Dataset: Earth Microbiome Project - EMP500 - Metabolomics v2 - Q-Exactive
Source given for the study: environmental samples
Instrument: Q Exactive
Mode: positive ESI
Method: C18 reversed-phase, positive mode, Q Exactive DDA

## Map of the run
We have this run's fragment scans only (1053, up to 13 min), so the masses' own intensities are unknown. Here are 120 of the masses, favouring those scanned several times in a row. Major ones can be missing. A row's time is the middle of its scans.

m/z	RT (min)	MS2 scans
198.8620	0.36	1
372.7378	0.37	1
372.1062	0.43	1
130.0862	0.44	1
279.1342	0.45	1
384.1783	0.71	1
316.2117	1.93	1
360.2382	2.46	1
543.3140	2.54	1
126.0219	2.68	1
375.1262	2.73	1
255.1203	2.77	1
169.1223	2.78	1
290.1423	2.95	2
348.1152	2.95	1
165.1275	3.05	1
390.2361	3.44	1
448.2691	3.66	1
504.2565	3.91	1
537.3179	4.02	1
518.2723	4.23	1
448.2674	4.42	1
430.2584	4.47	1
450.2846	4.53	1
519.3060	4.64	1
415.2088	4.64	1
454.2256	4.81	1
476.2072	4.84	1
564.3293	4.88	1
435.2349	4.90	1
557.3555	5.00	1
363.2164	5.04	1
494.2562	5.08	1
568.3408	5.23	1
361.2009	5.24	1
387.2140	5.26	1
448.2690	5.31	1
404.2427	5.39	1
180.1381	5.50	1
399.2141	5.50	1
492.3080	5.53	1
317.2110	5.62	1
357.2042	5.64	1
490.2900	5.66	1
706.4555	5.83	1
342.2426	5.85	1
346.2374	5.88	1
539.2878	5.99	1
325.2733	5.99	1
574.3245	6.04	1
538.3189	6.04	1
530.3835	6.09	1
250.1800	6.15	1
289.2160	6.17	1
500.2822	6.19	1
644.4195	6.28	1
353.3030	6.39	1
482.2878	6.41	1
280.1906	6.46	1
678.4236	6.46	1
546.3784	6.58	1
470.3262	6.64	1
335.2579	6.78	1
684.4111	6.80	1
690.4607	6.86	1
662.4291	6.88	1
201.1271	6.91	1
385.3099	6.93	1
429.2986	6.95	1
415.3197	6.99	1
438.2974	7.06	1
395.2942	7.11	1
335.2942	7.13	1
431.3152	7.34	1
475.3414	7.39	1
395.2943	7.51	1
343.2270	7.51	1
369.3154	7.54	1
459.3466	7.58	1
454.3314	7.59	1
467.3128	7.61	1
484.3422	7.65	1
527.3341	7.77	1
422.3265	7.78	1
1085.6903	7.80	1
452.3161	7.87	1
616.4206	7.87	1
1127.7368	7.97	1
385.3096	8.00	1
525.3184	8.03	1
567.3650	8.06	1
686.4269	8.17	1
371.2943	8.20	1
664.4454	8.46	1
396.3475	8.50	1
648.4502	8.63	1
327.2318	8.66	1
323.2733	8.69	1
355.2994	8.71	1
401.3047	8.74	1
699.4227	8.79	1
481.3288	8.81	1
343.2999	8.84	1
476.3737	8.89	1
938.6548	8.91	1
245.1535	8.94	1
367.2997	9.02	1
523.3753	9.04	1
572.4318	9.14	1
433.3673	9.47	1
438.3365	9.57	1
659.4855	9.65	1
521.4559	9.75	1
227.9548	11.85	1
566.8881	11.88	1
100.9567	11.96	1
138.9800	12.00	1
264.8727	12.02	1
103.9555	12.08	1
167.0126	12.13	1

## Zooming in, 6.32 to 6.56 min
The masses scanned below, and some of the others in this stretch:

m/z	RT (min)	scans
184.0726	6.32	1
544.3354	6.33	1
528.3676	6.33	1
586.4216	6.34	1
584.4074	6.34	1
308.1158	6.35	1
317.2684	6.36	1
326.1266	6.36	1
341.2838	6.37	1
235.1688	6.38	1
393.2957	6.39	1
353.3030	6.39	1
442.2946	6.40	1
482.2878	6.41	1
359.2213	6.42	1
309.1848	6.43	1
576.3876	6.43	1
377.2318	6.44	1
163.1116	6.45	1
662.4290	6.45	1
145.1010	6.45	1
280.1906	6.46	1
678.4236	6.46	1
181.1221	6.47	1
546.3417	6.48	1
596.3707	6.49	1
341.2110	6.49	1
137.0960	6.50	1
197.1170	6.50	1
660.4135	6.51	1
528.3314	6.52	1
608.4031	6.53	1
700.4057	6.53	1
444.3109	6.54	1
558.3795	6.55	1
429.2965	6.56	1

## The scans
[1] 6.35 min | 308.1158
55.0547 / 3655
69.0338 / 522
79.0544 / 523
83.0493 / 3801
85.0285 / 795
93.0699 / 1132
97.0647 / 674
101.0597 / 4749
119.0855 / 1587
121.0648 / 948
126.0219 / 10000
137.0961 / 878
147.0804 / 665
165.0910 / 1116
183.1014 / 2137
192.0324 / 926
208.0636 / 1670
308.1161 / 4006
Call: Tentative composition C12H22NO6S+.
Peaks: 55.0547 C4H7+ | 69.0338 C4H5O+ | 79.0544 C6H7+ | 83.0493 C5H7O+ | 85.0285 C4H5O2+ | 93.0699 C7H9+ | 97.0647 C6H9O+ | 101.0597 C5H9O2+ | 119.0855 C9H11+ | 121.0648 C8H9O+ | 126.0219 C2H8NO3S+ | 137.0961 C9H13O+ | 147.0804 C10H11O+ | 165.0910 C10H13O2+ | 183.1014 C10H15O3+ | 192.0324 C6H10NO4S+ | 208.0636 C7H14NO4S+ | 308.1161 C12H22NO6S+ precursor

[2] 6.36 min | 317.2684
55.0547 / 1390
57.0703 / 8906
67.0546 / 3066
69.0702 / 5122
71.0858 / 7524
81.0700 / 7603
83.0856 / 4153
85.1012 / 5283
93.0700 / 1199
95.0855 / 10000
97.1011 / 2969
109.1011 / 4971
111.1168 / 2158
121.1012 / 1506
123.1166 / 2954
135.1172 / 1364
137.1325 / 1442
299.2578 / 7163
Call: Tentatively the lipid MG 15:0 (C18H36O4, [M+H]+).
Peaks: 55.0547 C4H7+ | 57.0703 C4H9+ | 67.0546 C5H7+ | 69.0702 C5H9+ | 71.0858 C5H11+ | 81.0700 C6H9+ | 83.0856 C6H11+ | 85.1012 C6H13+ | 93.0700 C7H9+ | 95.0855 C7H11+ | 97.1011 C7H13+ | 109.1011 C8H13+ | 111.1168 C8H15+ | 137.1325 C10H17+ | 299.2578 C18H35O3+

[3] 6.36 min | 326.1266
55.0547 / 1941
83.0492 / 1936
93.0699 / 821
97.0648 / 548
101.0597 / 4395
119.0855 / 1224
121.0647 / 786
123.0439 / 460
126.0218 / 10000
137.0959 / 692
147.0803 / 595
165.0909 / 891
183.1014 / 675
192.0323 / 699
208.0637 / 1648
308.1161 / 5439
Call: Likely formula C12H23NO7S ([M+H]+, ion C12H24NO7S+).
Peaks: 55.0547 C4H7+ | 83.0492 C5H7O+ | 93.0699 C7H9+ | 97.0648 C6H9O+ | 101.0597 C5H9O2+ | 119.0855 C9H11+ | 121.0647 C8H9O+ | 123.0439 C7H7O2+ | 126.0218 C2H8NO3S+ | 137.0959 C9H13O+ | 147.0803 C10H11O+ | 165.0909 C10H13O2+ | 183.1014 C10H15O3+ | 192.0323 C6H10NO4S+ | 208.0637 C7H14NO4S+ | 308.1161 C12H22NO6S+

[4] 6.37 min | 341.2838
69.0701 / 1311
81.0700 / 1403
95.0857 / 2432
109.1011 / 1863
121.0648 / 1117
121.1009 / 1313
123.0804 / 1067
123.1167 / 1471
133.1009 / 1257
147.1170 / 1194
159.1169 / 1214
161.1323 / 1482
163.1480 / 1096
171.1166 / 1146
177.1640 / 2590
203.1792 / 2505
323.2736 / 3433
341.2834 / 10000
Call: Ion formula C24H37O+; adduct and structure open.
Peaks: 69.0701 C5H9+ | 81.0700 C6H9+ | 95.0857 C7H11+ | 109.1011 C8H13+ | 121.0648 C8H9O+ | 123.0804 C8H11O+ | 147.1170 C11H15+ | 159.1169 C12H15+ | 161.1323 C12H17+ | 163.1480 C12H19+ | 171.1166 C13H15+ | 177.1640 C13H21+ | 203.1792 C15H23+ | 323.2736 C24H35+ | 341.2834 C24H37O+ precursor

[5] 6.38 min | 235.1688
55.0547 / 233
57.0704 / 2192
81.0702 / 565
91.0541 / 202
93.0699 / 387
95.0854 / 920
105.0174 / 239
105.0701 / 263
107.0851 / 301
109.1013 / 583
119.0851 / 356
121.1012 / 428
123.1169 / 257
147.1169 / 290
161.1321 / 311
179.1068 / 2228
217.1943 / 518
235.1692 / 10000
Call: Likely 3,5-Ditert-butyl-4-hydroxybenzaldehyde, CC(C)(C)c1cc(C=O)cc(C(C)(C)C)c1O (C15H22O2, [M+H]+).
Peaks: 55.0547 C4H7+ | 57.0704 C4H9+ (piece *C(C)(C)C) | 81.0702 C6H9+ | 91.0541 C7H7+ benzyl/tropylium | 93.0699 C7H9+ | 95.0854 C7H11+ | 105.0701 C8H9+ | 107.0851 C8H11+ | 109.1013 C8H13+ | 119.0851 C9H11+ | 147.1169 C11H15+ | 161.1321 C12H17+ | 179.1068 C11H15O2+ (piece *c1cc(C=O)cc(C(C)(C)C)c1O) | 235.1692 C15H23O2+ precursor
Chance of each structure for C15H22O2 [M+H]+: 3,5-Ditert-butyl-4-hydroxybenzaldehyde, CC(C)(C)c1cc(C=O)cc(C(C)(C)C)c1O, p=78% | 3,5-Di-tert-butylsalicylaldehyde, CC(C)(C)c1cc(C=O)c(O)c(C(C)(C)C)c1, p=9% | not listed, p=13%

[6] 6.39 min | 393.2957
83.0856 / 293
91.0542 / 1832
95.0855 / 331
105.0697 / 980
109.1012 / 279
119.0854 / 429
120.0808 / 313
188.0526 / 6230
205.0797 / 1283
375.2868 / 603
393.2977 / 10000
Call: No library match. No formula scored well. Low-mass fragments fit 120.0808 C8H10N+, 119.0854 C9H11+, 105.0697 C8H9+, 95.0855 C7H11+, 91.0542 C7H7+. Commonly read as 91.0542 (benzyl or tropylium), though other structures fit.

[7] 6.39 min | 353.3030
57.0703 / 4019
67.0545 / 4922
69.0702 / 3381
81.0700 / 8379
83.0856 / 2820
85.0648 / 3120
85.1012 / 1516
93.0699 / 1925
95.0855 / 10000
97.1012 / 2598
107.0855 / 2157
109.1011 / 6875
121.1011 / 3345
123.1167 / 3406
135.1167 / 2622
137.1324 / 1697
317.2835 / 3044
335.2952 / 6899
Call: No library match. No formula scored well. Low-mass fragments fit 137.1324 C10H17+, 109.1011 C8H13+, 107.0855 C8H11+, 97.1012 C7H13+, 95.0855 C7H11+, 93.0699 C7H9+, 85.1012 C6H13+, 85.0648 C5H9O+, 83.0856 C6H11+, 81.0700 C6H9+, 69.0702 C5H9+, 67.0545 C5H7+.

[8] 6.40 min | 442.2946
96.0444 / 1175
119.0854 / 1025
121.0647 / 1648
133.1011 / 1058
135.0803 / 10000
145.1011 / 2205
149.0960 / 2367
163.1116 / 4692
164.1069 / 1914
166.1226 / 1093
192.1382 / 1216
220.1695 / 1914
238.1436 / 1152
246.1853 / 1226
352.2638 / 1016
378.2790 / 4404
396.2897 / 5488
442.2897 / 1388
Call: Ion formula C27H40NO4+; adduct and structure open.
Peaks: 96.0444 C5H6NO+ | 119.0854 C9H11+ | 121.0647 C8H9O+ | 135.0803 C9H11O+ | 145.1011 C11H13+ | 149.0960 C10H13O+ | 163.1116 C11H15O+ | 164.1069 C10H14NO+ | 166.1226 C10H16NO+ | 192.1382 C12H18NO+ | 220.1695 C14H22NO+ | 238.1436 C13H20NO3+ | 246.1853 C16H24NO+ | 352.2638 C24H34NO+ | 378.2790 C26H36NO+ | 396.2897 C26H38NO2+

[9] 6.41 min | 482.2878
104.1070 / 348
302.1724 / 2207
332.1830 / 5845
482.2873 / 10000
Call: Likely formula C22H44NO8P ([M+H]+, ion C22H45NO8P+). Likely class: Glycerophospholipids. This scan alone may not settle the call.
Peaks: 104.1070 C5H14NO+ | 302.1724 C11H29NO6P+ | 332.1830 C12H31NO7P+ | 482.2873 C22H45NO8P+ precursor

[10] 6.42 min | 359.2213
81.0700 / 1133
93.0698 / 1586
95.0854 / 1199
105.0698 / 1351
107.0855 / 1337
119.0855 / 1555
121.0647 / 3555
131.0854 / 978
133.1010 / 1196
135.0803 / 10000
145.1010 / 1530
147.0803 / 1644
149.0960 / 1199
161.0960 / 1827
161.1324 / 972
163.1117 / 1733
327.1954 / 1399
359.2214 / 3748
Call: Ion formula C22H31O4+; adduct and structure open.
Peaks: 81.0700 C6H9+ | 93.0698 C7H9+ | 95.0854 C7H11+ | 105.0698 C8H9+ | 107.0855 C8H11+ | 119.0855 C9H11+ | 121.0647 C8H9O+ | 131.0854 C10H11+ | 135.0803 C9H11O+ | 145.1010 C11H13+ | 147.0803 C10H11O+ | 149.0960 C10H13O+ | 161.0960 C11H13O+ | 161.1324 C12H17+ | 163.1117 C11H15O+ | 327.1954 C21H27O3+ | 359.2214 C22H31O4+ precursor

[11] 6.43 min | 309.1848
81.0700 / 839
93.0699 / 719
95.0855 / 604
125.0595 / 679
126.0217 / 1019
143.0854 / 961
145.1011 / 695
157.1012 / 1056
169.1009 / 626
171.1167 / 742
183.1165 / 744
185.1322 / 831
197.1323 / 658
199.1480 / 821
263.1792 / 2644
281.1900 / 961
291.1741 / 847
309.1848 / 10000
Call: Ion formula C21H25O2+; adduct and structure open.
Peaks: 81.0700 C6H9+ | 93.0699 C7H9+ | 95.0855 C7H11+ | 125.0595 C7H9O2+ | 143.0854 C11H11+ | 145.1011 C11H13+ | 157.1012 C12H13+ | 169.1009 C13H13+ | 171.1167 C13H15+ | 183.1165 C14H15+ | 185.1322 C14H17+ | 197.1323 C15H17+ | 199.1480 C15H19+ | 263.1792 C20H23+ | 281.1900 C20H25O+ | 291.1741 C21H23O+ | 309.1848 C21H25O2+ precursor

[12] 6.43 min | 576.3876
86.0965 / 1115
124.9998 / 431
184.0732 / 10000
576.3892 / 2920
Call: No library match. Candidate ion formulas, none certain: C33H54NO7+ 0.14. Low-mass fragments fit 86.0965 C5H12N+.

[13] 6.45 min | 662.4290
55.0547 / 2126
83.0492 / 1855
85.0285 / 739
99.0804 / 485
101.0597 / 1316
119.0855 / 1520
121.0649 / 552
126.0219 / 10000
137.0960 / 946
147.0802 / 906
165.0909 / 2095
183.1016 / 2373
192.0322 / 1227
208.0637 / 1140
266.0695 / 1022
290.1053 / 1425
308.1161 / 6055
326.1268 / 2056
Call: Tentative composition C34H64NO9S+.
Peaks: 55.0547 C4H7+ | 83.0492 C5H7O+ | 85.0285 C4H5O2+ | 99.0804 C6H11O+ | 101.0597 C5H9O2+ | 119.0855 C9H11+ | 121.0649 C8H9O+ | 126.0219 C2H8NO3S+ | 137.0960 C9H13O+ | 147.0802 C10H11O+ | 165.0909 C10H13O2+ | 183.1016 C10H15O3+ | 192.0322 C6H10NO4S+ | 208.0637 C7H14NO4S+ | 266.0695 C9H16NO6S+ | 290.1053 C12H20NO5S+ | 308.1161 C12H22NO6S+ | 326.1268 C12H24NO7S+

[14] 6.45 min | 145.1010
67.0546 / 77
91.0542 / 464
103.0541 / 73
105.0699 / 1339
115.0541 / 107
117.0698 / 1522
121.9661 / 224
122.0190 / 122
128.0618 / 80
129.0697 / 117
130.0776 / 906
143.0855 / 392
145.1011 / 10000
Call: Ion formula C11H13+; adduct and structure open.
Peaks: 67.0546 C5H7+ | 91.0542 C7H7+ | 103.0541 C8H7+ | 105.0699 C8H9+ | 115.0541 C9H7+ | 117.0698 C9H9+ | 129.0697 C10H9+ | 130.0776 C10H10+• | 145.1011 C11H13+ precursor

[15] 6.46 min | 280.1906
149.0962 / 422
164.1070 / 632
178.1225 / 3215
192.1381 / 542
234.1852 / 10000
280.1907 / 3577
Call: Ion formula C16H26NO3+; adduct and structure open.
Peaks: 149.0962 C10H13O+ | 164.1070 C10H14NO+ | 178.1225 C11H16NO+ | 192.1381 C12H18NO+ | 234.1852 C15H24NO+ | 280.1907 C16H26NO3+ precursor

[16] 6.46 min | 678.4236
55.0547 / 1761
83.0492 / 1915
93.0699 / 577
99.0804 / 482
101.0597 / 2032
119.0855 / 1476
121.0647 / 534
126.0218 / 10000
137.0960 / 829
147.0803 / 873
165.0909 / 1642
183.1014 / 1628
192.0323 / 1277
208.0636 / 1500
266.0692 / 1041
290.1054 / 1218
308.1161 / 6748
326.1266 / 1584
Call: Tentative composition C34H64NO10S+.
Peaks: 55.0547 C4H7+ | 83.0492 C5H7O+ | 93.0699 C7H9+ | 99.0804 C6H11O+ | 101.0597 C5H9O2+ | 119.0855 C9H11+ | 121.0647 C8H9O+ | 126.0218 C2H8NO3S+ | 137.0960 C9H13O+ | 147.0803 C10H11O+ | 165.0909 C10H13O2+ | 183.1014 C10H15O3+ | 192.0323 C6H10NO4S+ | 208.0636 C7H14NO4S+ | 266.0692 C9H16NO6S+ | 290.1054 C12H20NO5S+ | 308.1161 C12H22NO6S+ | 326.1266 C12H24NO7S+

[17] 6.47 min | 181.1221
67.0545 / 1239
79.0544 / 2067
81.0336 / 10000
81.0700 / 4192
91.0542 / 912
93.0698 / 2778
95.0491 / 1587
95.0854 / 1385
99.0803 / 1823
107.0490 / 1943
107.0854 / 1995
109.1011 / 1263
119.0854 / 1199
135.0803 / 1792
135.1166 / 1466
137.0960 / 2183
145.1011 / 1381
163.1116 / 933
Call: Ion formula C11H17O2+; adduct and structure open.
Peaks: 67.0545 C5H7+ | 79.0544 C6H7+ | 81.0336 C5H5O+ | 81.0700 C6H9+ | 91.0542 C7H7+ | 93.0698 C7H9+ | 95.0491 C6H7O+ | 95.0854 C7H11+ | 99.0803 C6H11O+ | 107.0490 C7H7O+ | 107.0854 C8H11+ | 109.1011 C8H13+ | 119.0854 C9H11+ | 135.0803 C9H11O+ | 137.0960 C9H13O+ | 145.1011 C11H13+ | 163.1116 C11H15O+

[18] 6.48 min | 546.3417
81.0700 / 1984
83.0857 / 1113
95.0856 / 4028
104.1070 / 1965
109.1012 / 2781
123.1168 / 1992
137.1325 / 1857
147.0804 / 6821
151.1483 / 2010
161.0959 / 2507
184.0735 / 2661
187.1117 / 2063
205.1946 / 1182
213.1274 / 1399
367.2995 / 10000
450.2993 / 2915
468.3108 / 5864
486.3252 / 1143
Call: Likely formula C31H47NO7 ([M+H]+, ion C31H48NO7+).
Peaks: 81.0700 C6H9+ | 83.0857 C6H11+ | 95.0856 C7H11+ | 104.1070 C5H14NO+ | 109.1012 C8H13+ | 137.1325 C10H17+ | 147.0804 C10H11O+ | 151.1483 C11H19+ | 161.0959 C11H13O+ | 187.1117 C13H15O+ | 205.1946 C15H25+ | 213.1274 C15H17O+ | 367.2995 C26H39O+ | 450.2993 C29H40NO3+ | 468.3108 C29H42NO4+

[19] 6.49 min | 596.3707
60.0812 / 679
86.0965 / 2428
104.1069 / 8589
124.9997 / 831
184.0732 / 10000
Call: LPC 24:6, C32H54NO7P, [M+H]+; lysophosphatidylcholine by its class-specific fragments. The chain is known only by its carbons and double bonds.
Peaks: 60.0812 C3H10N+ | 86.0965 C5H12N+ | 104.1069 C5H14NO+ | 124.9997 C2H6O4P+ | 184.0732 C5H15NO4P+

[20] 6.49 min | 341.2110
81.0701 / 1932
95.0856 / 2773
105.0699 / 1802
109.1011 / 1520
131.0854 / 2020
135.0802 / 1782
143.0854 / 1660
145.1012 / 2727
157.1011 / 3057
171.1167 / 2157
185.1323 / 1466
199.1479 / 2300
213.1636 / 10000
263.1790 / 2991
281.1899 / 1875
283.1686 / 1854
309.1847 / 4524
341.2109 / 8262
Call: Ion formula C22H29O3+; adduct and structure open.
Peaks: 81.0701 C6H9+ | 95.0856 C7H11+ | 105.0699 C8H9+ | 109.1011 C8H13+ | 131.0854 C10H11+ | 135.0802 C9H11O+ | 143.0854 C11H11+ | 145.1012 C11H13+ | 157.1011 C12H13+ | 171.1167 C13H15+ | 185.1323 C14H17+ | 199.1479 C15H19+ | 213.1636 C16H21+ | 263.1790 C20H23+ | 281.1899 C20H25O+ | 283.1686 C19H23O2+ | 309.1847 C21H25O2+ | 341.2109 C22H29O3+ precursor

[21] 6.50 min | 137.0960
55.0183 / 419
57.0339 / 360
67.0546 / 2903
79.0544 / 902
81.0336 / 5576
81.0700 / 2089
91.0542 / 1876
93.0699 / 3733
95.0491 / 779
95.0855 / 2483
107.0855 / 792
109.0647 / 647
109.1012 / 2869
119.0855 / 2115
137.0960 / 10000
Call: Ion formula C9H13O+; adduct and structure open.
Peaks: 55.0183 C3H3O+ | 57.0339 C3H5O+ | 67.0546 C5H7+ | 79.0544 C6H7+ | 81.0336 C5H5O+ | 81.0700 C6H9+ | 91.0542 C7H7+ | 93.0699 C7H9+ | 95.0491 C6H7O+ | 95.0855 C7H11+ | 107.0855 C8H11+ | 109.0647 C7H9O+ | 109.1012 C8H13+ | 119.0855 C9H11+ | 137.0960 C9H13O+ precursor

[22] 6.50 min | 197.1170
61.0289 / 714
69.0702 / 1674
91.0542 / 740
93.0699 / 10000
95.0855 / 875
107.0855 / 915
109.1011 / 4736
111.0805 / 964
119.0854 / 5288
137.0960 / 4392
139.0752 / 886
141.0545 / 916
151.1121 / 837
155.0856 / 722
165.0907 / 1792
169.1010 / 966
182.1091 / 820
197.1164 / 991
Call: Ion formula C11H17O3+; adduct and structure open.
Peaks: 61.0289 C2H5O2+ | 69.0702 C5H9+ | 91.0542 C7H7+ | 93.0699 C7H9+ | 95.0855 C7H11+ | 107.0855 C8H11+ | 109.1011 C8H13+ | 111.0805 C7H11O+ | 119.0854 C9H11+ | 137.0960 C9H13O+ | 139.0752 C8H11O2+ | 141.0545 C7H9O3+ | 151.1121 C10H15O+ | 165.0907 C10H13O2+ | 197.1164 C11H17O3+ precursor

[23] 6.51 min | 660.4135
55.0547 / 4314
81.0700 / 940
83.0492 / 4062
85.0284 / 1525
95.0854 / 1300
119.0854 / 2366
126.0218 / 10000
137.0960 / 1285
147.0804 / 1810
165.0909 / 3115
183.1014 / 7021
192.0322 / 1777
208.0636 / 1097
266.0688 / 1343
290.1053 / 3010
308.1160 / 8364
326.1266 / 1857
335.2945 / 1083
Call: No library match. Candidate ion formulas, none certain: C34H62NO9S+ 0.10. Low-mass fragments fit 165.0909 C10H13O2+, 137.0960 C9H13O+, 119.0854 C9H11+, 95.0854 C7H11+, 85.0284 C4H5O2+, 83.0492 C5H7O+, 81.0700 C6H9+.

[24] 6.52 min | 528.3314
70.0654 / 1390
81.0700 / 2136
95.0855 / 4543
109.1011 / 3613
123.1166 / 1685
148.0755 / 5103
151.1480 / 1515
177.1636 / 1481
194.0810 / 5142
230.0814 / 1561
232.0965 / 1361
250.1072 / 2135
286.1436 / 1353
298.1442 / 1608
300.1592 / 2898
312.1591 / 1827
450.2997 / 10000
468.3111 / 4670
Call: Likely formula C31H45NO6 ([M+H]+, ion C31H46NO6+).
Peaks: 70.0654 C4H8N+ | 81.0700 C6H9+ | 95.0855 C7H11+ | 109.1011 C8H13+ | 148.0755 C9H10NO+ | 151.1480 C11H19+ | 177.1636 C13H21+ | 194.0810 C10H12NO3+ | 230.0814 C13H12NO3+ | 232.0965 C13H14NO3+ | 250.1072 C13H16NO4+ | 286.1436 C17H20NO3+ | 298.1442 C18H20NO3+ | 300.1592 C18H22NO3+ | 312.1591 C19H22NO3+ | 450.2997 C29H40NO3+ | 468.3111 C29H42NO4+

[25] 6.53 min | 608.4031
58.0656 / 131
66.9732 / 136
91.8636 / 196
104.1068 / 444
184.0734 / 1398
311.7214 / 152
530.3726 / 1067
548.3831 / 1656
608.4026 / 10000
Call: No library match. No formula scored well. Precursor loses C2H4O2 to 548.3831. Low-mass fragments fit 104.1068 C5H14NO+, 58.0656 C3H8N+. Commonly read as 104.1068 (choline), though other structures fit.

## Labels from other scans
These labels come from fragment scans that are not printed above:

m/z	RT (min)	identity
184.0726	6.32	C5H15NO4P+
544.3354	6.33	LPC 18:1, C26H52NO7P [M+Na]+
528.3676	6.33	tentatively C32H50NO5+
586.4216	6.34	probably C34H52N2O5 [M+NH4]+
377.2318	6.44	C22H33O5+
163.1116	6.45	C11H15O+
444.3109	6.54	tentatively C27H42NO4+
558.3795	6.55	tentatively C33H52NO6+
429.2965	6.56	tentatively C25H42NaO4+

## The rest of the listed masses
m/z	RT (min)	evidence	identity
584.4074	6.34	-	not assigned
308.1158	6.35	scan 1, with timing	probably [M+H-H2O]+ of the molecule that gives 326.1266 (C12H23NO7S)
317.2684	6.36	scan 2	tentatively MG 15:0, C18H36O4 [M+H]+
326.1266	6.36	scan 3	probably C12H23NO7S [M+H]+
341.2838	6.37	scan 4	C24H37O+
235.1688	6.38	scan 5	likely 3,5-Ditert-butyl-4-hydroxybenzaldehyde, C15H22O2 [M+H]+, usually a lab contaminant
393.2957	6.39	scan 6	not assigned
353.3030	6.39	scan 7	not assigned
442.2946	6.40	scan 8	C27H40NO4+
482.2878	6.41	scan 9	probably C22H44NO8P [M+H]+
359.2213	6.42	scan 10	C22H31O4+
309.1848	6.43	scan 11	C21H25O2+
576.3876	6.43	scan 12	not assigned
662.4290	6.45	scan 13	tentatively C34H64NO9S+
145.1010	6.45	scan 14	C11H13+
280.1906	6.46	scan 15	C16H26NO3+
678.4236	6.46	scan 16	tentatively C34H64NO10S+
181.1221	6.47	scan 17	C11H17O2+
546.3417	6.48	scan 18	probably C31H47NO7 [M+H]+
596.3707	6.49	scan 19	LPC 24:6, C32H54NO7P [M+H]+
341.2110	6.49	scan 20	C22H29O3+
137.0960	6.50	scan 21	C9H13O+
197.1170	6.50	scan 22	C11H17O3+
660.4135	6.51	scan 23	not assigned
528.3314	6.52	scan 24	probably C31H45NO6 [M+H]+
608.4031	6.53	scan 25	not assigned
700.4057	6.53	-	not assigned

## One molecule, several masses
- At 6.36 min, 2 masses probably come from one molecule, C12H23NO7S: 326.1266 [M+H]+ and 308.1158 [M+H-H2O]+.